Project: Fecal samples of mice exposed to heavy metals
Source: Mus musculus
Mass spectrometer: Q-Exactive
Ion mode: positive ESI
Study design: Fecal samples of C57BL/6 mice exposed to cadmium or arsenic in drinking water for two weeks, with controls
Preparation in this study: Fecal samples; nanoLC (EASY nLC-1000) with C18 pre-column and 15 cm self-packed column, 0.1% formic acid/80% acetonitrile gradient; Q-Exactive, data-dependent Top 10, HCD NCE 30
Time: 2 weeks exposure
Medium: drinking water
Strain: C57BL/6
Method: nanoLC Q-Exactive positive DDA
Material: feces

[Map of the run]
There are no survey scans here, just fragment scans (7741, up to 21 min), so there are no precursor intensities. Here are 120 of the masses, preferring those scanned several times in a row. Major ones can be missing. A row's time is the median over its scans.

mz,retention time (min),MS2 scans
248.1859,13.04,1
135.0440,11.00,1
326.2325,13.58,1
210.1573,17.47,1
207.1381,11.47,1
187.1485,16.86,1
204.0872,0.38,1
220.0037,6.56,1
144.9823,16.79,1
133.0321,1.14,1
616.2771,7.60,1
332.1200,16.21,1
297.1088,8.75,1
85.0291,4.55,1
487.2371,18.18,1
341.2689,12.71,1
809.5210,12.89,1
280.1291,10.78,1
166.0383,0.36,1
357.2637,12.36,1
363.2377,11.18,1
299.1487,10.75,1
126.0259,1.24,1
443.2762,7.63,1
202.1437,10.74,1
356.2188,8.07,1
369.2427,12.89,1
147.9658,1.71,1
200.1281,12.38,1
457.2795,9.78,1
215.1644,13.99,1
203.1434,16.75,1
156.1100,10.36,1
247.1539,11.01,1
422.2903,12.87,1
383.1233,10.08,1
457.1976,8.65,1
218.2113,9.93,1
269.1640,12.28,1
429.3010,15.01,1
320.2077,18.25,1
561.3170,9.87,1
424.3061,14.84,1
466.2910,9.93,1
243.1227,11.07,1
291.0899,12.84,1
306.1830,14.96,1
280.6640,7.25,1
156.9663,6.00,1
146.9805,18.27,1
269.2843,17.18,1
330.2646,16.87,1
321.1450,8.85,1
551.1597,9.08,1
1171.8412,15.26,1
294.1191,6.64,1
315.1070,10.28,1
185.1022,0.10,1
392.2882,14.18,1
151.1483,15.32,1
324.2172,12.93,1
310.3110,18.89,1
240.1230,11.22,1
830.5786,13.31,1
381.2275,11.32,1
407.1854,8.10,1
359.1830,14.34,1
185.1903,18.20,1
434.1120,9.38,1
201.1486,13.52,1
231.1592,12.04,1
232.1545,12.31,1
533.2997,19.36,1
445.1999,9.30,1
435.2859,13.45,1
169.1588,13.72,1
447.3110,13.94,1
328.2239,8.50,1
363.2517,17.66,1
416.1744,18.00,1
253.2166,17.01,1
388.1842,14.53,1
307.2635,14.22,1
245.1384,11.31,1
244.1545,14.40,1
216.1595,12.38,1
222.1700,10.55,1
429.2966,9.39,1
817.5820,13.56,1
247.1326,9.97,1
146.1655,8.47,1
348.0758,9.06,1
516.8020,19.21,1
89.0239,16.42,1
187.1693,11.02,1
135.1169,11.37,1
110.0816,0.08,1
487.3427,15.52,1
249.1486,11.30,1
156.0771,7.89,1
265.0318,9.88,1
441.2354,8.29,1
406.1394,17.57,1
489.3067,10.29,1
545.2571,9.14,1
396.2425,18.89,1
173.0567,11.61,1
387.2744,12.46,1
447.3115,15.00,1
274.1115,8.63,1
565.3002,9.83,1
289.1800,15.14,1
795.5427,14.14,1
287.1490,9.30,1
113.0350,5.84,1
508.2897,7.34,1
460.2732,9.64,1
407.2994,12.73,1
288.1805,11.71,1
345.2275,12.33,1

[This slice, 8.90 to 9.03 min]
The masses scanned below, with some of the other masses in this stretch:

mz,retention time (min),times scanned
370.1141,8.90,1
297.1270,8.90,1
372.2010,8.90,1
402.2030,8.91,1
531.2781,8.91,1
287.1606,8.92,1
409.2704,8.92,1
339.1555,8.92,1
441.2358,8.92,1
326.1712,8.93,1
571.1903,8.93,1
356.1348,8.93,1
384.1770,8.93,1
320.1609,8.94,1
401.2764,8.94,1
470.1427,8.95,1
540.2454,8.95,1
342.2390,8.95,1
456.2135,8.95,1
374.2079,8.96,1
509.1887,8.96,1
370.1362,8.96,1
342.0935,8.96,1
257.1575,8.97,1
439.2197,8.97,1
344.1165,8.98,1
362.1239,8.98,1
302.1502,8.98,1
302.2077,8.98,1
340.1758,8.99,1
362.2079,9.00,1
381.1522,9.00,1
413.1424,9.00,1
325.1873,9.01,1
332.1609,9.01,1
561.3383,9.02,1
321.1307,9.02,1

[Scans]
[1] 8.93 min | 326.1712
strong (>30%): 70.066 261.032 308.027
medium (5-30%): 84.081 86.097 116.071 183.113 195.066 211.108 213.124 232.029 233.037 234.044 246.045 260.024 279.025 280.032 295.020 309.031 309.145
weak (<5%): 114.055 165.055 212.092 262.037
Composition C15H24N3O5+; not identified further. This scan alone may not settle the call. Some main peaks are unassigned, so the spectrum may be mixed.

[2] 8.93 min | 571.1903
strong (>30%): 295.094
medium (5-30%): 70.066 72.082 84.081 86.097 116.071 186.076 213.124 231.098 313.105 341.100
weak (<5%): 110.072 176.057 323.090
Ion C24H27N8O9+, likely [M+H]+ of C24H26N8O9; structure open. Likely class: Carboxylic acids and derivatives.
Structure candidates for C24H26N8O9 [M+H]+, most likely first:
Nc1nc2ncc(CNc3ccc(C(=O)NC(CCC(=O)O)C(=O)NC(CCC(=O)O)C(=O)O)cc3)nc2c(=O)[nH]1 0.33
Nc1nc2ncc(CNc3ccc(C(=O)NC(CCC(=O)OC(=O)C(N)CCC(=O)O)C(=O)O)cc3)nc2c(=O)[nH]1 0.14
Nc1nc(O)c2nc(CNc3ccc(C(=O)NC(CCC(=O)NC(CCC(=O)O)C(=O)O)C(=O)O)cc3)cnc2n1 0.09
Nc1nc2ncc(CNc3ccc(C(=O)NC(CC(C(=O)O)C(=O)C(N)CCC(=O)O)C(=O)O)cc3)nc2c(=O)[nH]1 0.04
Nc1nc2ncc(CNc3ccc(C(=O)NC(CCC(=O)O)C(=O)OC(=O)CCC(N)C(=O)O)cc3)nc2c(=O)[nH]1 0.03
something else 0.37
Peaks:
231.098: C9H15N2O5+
213.124: C10H17N2O3+
186.076: C8H12NO4+
116.071: C5H10NO2+
110.072: C5H8N3+
86.097: C5H12N+
84.081: C5H10N+
72.082: C4H10N+
70.066: C4H8N+

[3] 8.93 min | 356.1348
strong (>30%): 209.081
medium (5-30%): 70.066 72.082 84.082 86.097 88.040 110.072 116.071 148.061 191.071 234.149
Ion C16H22NO8+, likely [M+H]+ of C16H21NO8; structure open.
Peaks:
234.149: C14H20NO2+
209.081: C11H13O4+
191.071: C11H11O3+
148.061: C5H10NO4+
116.071: C5H10NO2+
88.040: C3H6NO2+
86.097: C5H12N+
84.082: C5H10N+
72.082: C4H10N+
70.066: C4H8N+

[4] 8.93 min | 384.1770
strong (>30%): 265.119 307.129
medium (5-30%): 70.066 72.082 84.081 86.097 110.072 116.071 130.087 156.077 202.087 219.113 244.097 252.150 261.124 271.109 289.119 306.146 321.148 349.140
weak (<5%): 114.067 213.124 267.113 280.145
Best ion formula, uncertain: C17H26N3O7+.
Peaks:
349.140: C17H21N2O6+ loss of H2O + NH3
321.148: C16H21N2O5+ loss of CH5NO2
307.129: C15H19N2O5+ loss of C2H7NO2
306.146: C15H20N3O4+ loss of C2H6O3
289.119: C15H17N2O4+
271.109: C15H15N2O3+
267.113: C16H15N2O2+
265.119: C13H17N2O4+
261.124: C14H17N2O3+
252.150: C16H18N3+
244.097: C14H14NO3+
219.113: C12H15N2O2+
213.124: C10H17N2O3+
202.087: C12H12NO2+
156.077: C6H10N3O2+
130.087: C6H12NO2+
116.071: C5H10NO2+
114.067: C4H8N3O+
110.072: C5H8N3+
86.097: C5H12N+
84.081: C5H10N+
72.082: C4H10N+
70.066: C4H8N+

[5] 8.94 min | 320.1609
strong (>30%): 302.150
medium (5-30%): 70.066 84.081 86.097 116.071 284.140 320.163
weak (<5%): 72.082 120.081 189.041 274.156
Ion C16H22N3O4+, likely [M+H]+ of C16H21N3O4; structure open.
Structure candidates for C16H21N3O4 [M+H]+, most likely first:
Gly-Phe-Pro, NCC(=O)NC(Cc1ccccc1)C(=O)N1CCCC1C(=O)O 0.35
Phe-Gly-Pro, NC(Cc1ccccc1)C(=O)NCC(=O)N1CCCC1C(=O)O 0.08
something else 0.57
Peaks:
320.163: precursor
302.150: C16H20N3O3+ loss of H2O
284.140: C16H18N3O2+ loss of 2 H2O
274.156: C15H20N3O2+ loss of CH2O2
120.081: C8H10N+
116.071: C5H10NO2+
86.097: C5H12N+
84.081: C5H10N+
72.082: C4H10N+
70.066: C4H8N+

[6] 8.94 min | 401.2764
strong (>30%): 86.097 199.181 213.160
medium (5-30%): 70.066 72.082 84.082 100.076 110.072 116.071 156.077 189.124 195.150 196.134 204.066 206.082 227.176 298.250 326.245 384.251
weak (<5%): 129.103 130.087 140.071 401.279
Ion C19H37N4O5+, likely [M+H]+ of C19H36N4O5; structure open.
Peaks:
401.279: precursor
384.251: C19H34N3O5+ loss of NH3
326.245: C17H32N3O3+ loss of C2H5NO2
298.250: C16H32N3O2+
227.176: C12H23N2O2+
213.160: C11H21N2O2+
206.082: C11H12NO3+
204.066: C11H10NO3+
199.181: C11H23N2O+
196.134: C11H18NO2+
195.150: C11H19N2O+
189.124: C8H17N2O3+
156.077: C6H10N3O2+
140.071: C7H10NO2+
130.087: C6H12NO2+
129.103: C6H13N2O+
116.071: C5H10NO2+
110.072: C5H8N3+
100.076: C5H10NO+
86.097: C5H12N+
84.082: C5H10N+
72.082: C4H10N+
70.066: C4H8N+

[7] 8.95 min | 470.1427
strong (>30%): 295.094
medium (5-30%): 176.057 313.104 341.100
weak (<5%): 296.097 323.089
Ion C20H20N7O7+, likely [M+H]+ of C20H19N7O7; structure open. Likely class: Carboxylic acids and derivatives.
Structure candidates for C20H19N7O7 [M+H]+, most likely first:
N=c1nc(O)c2nc(CN(C=O)c3ccc(C(=O)NC(CCC(=O)O)C(=O)O)cc3)cnc2[nH]1 0.45
something else 0.55
Peaks:
341.100: C15H13N6O4+

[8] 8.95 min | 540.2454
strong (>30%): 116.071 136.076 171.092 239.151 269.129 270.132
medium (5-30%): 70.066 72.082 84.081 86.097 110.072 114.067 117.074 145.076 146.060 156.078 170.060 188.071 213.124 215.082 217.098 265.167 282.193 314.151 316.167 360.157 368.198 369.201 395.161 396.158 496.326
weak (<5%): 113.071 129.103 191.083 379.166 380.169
By mass alone: 171.092 C11H11N2+, 145.076 C9H9N2+, 116.071 C5H10NO2+, 86.097 C5H12N+, 84.081 C5H10N+, 72.082 C4H10N+, 70.066 C4H8N+. Commonly read as 70.066 (proline immonium), though other structures fit.

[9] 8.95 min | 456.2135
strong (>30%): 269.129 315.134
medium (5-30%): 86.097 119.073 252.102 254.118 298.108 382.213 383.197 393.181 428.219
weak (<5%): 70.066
Tentatively Renieramide, CC(C)CC1NC(=O)C(N)Cc2ccc(O)c(c2)Oc2ccc(cc2)CC(C(=O)O)NC1=O or a related isomer (C24H29N3O6, [M+H]+). Likely class: Carboxylic acids and derivatives.
Structure candidates for C24H29N3O6 [M+H]+, most likely first:
Renieramide, CC(C)CC1NC(=O)C(N)Cc2ccc(O)c(c2)Oc2ccc(cc2)CC(C(=O)O)NC1=O 0.33
CCC(C)C1NC(=O)C(N)Cc2ccc(O)c(c2)Oc2ccc(cc2)CC(C(=O)O)NC1=O (in silico) 0.07
something else 0.60
Peaks:
428.219: C23H30N3O5+ loss of CO
393.181: C23H25N2O4+ loss of CH5NO2
383.197: C22H27N2O4+ loss of C2H3NO2
382.213: C22H28N3O3+ loss of C2H2O3
315.134: C17H19N2O4+
298.108: C17H16NO4+
269.129: C16H17N2O2+
254.118: C16H16NO2+
252.102: C16H14NO2+
119.073: C8H9N+•
86.097: C5H12N+
70.066: C4H8N+

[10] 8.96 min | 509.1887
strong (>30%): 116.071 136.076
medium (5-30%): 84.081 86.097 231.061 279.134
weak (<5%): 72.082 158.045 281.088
Ion C22H29N4O10+, likely [M+H]+ of C22H28N4O10; structure open.
Structure candidates for C22H28N4O10 [M+H]+, most likely first:
NC(CC(=O)O)C(=O)NC(CC(=O)O)C(=O)NC(Cc1ccc(O)cc1)C(=O)N1CCCC1C(=O)O (in silico) 0.22
something else 0.78
Peaks:
279.134: C14H19N2O4+
231.061: C8H11N2O6+
158.045: C6H8NO4+
136.076: C8H10NO+
116.071: C5H10NO2+
86.097: C5H12N+
84.081: C5H10N+
72.082: C4H10N+

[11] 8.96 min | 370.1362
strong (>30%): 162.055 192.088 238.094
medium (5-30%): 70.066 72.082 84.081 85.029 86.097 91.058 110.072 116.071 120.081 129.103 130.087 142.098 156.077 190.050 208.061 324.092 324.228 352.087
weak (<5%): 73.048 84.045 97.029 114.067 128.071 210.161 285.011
Tentative formulas, best first: C14H20N5O7+ 0.32. Losses from the precursor: C5H8O4 to 238.094. By mass alone: 156.077 C6H10N3O2+, 142.098 C6H12N3O+, 120.081 C8H10N+, 116.071 C5H10NO2+, 86.097 C5H12N+, 85.029 C4H5O2+, 84.081 C5H10N+, 72.082 C4H10N+, 70.066 C4H8N+. Commonly read as 86.097 (leucine or isoleucine immonium), 84.081 (lysine or pipecolate immonium), 70.066 (proline immonium), though other structures fit.

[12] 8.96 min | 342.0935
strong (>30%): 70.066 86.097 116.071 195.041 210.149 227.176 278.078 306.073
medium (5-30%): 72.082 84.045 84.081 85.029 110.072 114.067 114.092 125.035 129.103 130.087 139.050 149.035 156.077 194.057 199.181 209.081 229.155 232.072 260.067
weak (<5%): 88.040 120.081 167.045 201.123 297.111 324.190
Best ion formula, uncertain: C13H16N3O8+.
Peaks:
306.073: C13H12N3O6+ loss of 2 H2O
278.078: C12H12N3O5+ loss of CH2O2 + H2O
260.067: C12H10N3O4+
232.072: C11H10N3O3+
195.041: C8H7N2O4+
194.057: C8H8N3O3+
167.045: C7H7N2O3+
156.077: C6H10N3O2+
149.035: C7H5N2O2+
139.050: C6H7N2O2+
130.087: C6H12NO2+
125.035: C5H5N2O2+
120.081: C8H10N+
116.071: C5H10NO2+
114.092: C6H12NO+
114.067: C4H8N3O+
110.072: C5H8N3+
88.040: C3H6NO2+
86.097: C5H12N+
85.029: C4H5O2+
84.081: C5H10N+
84.045: C4H6NO+
72.082: C4H10N+
70.066: C4H8N+

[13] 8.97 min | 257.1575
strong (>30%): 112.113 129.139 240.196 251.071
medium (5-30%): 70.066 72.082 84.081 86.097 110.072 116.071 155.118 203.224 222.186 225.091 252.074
By mass alone: 129.139 C7H17N2+, 116.071 C5H10NO2+, 86.097 C5H12N+, 84.081 C5H10N+, 72.082 C4H10N+, 70.066 C4H8N+. Commonly read as 84.081 (lysine or pipecolate immonium), though other structures fit.

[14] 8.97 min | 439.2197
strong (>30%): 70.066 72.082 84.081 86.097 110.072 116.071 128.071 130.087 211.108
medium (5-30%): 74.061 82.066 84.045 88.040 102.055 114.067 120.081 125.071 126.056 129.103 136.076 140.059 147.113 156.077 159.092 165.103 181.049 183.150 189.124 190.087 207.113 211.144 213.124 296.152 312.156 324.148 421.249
Tentative formulas, best first: C20H31N4O7+ 0.12. By mass alone: 159.092 C10H11N2+, 156.077 C6H10N3O2+, 147.113 C6H15N2O2+, 126.056 C6H8NO2+, 120.081 C8H10N+, 116.071 C5H10NO2+, 102.055 C4H8NO2+, 88.040 C3H6NO2+, 86.097 C5H12N+, 84.081 C5H10N+, 84.045 C4H6NO+, 82.066 C5H8N+, 74.061 C3H8NO+, 72.082 C4H10N+, 70.066 C4H8N+. Commonly read as 120.081 (phenylalanine immonium), 84.081 (lysine or pipecolate immonium), 70.066 (proline immonium), though other structures fit.

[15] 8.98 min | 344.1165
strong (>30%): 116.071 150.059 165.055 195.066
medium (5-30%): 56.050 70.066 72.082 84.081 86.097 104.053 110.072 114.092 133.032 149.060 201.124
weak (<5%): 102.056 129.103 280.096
By mass alone: 116.071 C5H10NO2+, 86.097 C5H12N+, 84.081 C5H10N+, 72.082 C4H10N+, 70.066 C4H8N+, 56.050 C3H6N+. Commonly read as 86.097 (leucine or isoleucine immonium), 70.066 (proline immonium), though other structures fit.

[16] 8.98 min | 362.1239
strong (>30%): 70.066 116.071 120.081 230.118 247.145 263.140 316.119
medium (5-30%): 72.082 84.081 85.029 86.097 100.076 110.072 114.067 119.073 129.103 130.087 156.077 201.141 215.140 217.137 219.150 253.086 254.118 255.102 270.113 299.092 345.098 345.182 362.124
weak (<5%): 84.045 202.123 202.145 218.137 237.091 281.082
Best ion formula, uncertain: C18H20NO7+.
Structure candidates for C18H19NO7 [M+H]+, most likely first:
O=C(O)C(Cc1ccc(O)cc1)NC(Cc1ccc(O)c(O)c1)C(=O)O 0.12
O=C(O)C(Cc1ccccc1)NC(Cc1cc(O)c(O)c(O)c1)C(=O)O (in silico) 0.05
something else 0.83
Peaks:
362.124: precursor
345.098: C18H17O7+ loss of NH3
316.119: C17H18NO5+ loss of CH2O2
299.092: C17H15O5+ loss of CH5NO2
281.082: C17H13O4+
270.113: C16H16NO3+ loss of C2H4O4
255.102: C16H15O3+
254.118: C16H16NO2+
253.086: C16H13O3+
237.091: C16H13O2+
230.118: C14H16NO2+
202.123: C13H16NO+
130.087: C6H12NO2+
120.081: C8H10N+
116.071: C5H10NO2+
100.076: C5H10NO+
86.097: C5H12N+
85.029: C4H5O2+
84.081: C5H10N+
84.045: C4H6NO+
72.082: C4H10N+
70.066: C4H8N+

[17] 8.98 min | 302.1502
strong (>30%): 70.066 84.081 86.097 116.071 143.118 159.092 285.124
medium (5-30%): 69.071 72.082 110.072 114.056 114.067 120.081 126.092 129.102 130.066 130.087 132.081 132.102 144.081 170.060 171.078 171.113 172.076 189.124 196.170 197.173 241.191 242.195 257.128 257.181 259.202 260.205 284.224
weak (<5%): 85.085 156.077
Composition C16H20N3O3+; not identified further.
Peaks:
285.124: C16H17N2O3+ loss of NH3
257.128: C15H17N2O2+ loss of CH3NO
172.076: C11H10NO+
171.113: C8H15N2O2+
171.078: C7H11N2O3+
170.060: C11H8NO+
159.092: C10H11N2+
156.077: C6H10N3O2+
144.081: C10H10N+
143.118: C7H15N2O+
132.102: C6H14NO2+
132.081: C9H10N+
130.087: C6H12NO2+
130.066: C9H8N+
129.102: C6H13N2O+
126.092: C7H12NO+
120.081: C8H10N+
116.071: C5H10NO2+
114.067: C4H8N3O+
114.056: C5H8NO2+
110.072: C5H8N3+
86.097: C5H12N+
84.081: C5H10N+
72.082: C4H10N+
70.066: C4H8N+
69.071: C5H9+

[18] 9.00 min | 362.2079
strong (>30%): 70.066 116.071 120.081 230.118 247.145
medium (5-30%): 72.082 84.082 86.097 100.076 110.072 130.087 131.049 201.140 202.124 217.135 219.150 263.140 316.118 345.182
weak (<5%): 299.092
Ion C19H28N3O4+, likely [M+H]+ of C19H27N3O4; structure open.
Structure candidates for C19H27N3O4 [M+H]+, most likely first:
NCCCCC(=O)NC(Cc1ccccc1)C(=O)N1CCCC1C(=O)O (in silico) 0.17
Val-Phe-Pro, CC(C)C(N)C(=O)NC(Cc1ccccc1)C(=O)N1CCCC1C(=O)O 0.04
something else 0.79
Peaks:
345.182: C19H25N2O4+ loss of NH3
263.140: C14H19N2O3+ loss of C5H9NO
247.145: C14H19N2O2+
230.118: C14H16NO2+
219.150: C13H19N2O+
217.135: C13H17N2O+
202.124: C13H16NO+
201.140: C13H17N2+
131.049: C9H7O+
130.087: C6H12NO2+
120.081: C8H10N+
116.071: C5H10NO2+
110.072: C5H8N3+
100.076: C5H10NO+
86.097: C5H12N+
84.082: C5H10N+
72.082: C4H10N+
70.066: C4H8N+

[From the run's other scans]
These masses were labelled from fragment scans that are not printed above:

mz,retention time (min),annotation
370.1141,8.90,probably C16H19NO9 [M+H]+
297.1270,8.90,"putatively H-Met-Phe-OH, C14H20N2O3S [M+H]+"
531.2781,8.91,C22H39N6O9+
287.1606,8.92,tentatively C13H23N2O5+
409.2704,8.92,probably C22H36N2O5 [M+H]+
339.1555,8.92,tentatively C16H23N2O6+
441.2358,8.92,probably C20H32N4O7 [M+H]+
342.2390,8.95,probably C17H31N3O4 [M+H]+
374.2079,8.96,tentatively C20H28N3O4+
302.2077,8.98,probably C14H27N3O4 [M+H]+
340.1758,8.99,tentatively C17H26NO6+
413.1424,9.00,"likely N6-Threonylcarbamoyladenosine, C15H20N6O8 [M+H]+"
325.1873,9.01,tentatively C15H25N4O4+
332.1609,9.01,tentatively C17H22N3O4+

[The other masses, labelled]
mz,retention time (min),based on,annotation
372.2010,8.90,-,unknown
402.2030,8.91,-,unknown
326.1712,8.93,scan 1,probably C15H24N3O5+ (the spectrum may be mixed)
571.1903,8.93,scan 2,probably C24H26N8O9 [M+H]+
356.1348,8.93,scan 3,probably C16H21NO8 [M+H]+
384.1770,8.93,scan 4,tentatively C17H26N3O7+
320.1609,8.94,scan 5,probably C16H21N3O4 [M+H]+
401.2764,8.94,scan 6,probably C19H36N4O5 [M+H]+
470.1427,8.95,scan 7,probably C20H19N7O7 [M+H]+
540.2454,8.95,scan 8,unknown
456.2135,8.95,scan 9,"tentatively Renieramide or an isomer, C24H29N3O6 [M+H]+"
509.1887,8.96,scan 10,probably C22H28N4O10 [M+H]+
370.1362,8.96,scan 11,unknown
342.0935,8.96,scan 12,tentatively C13H16N3O8+
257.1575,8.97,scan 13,unknown
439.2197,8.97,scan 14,unknown
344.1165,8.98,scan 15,unknown
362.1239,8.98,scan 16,tentatively C18H20NO7+
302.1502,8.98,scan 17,C16H20N3O3+
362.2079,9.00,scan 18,probably C19H27N3O4 [M+H]+
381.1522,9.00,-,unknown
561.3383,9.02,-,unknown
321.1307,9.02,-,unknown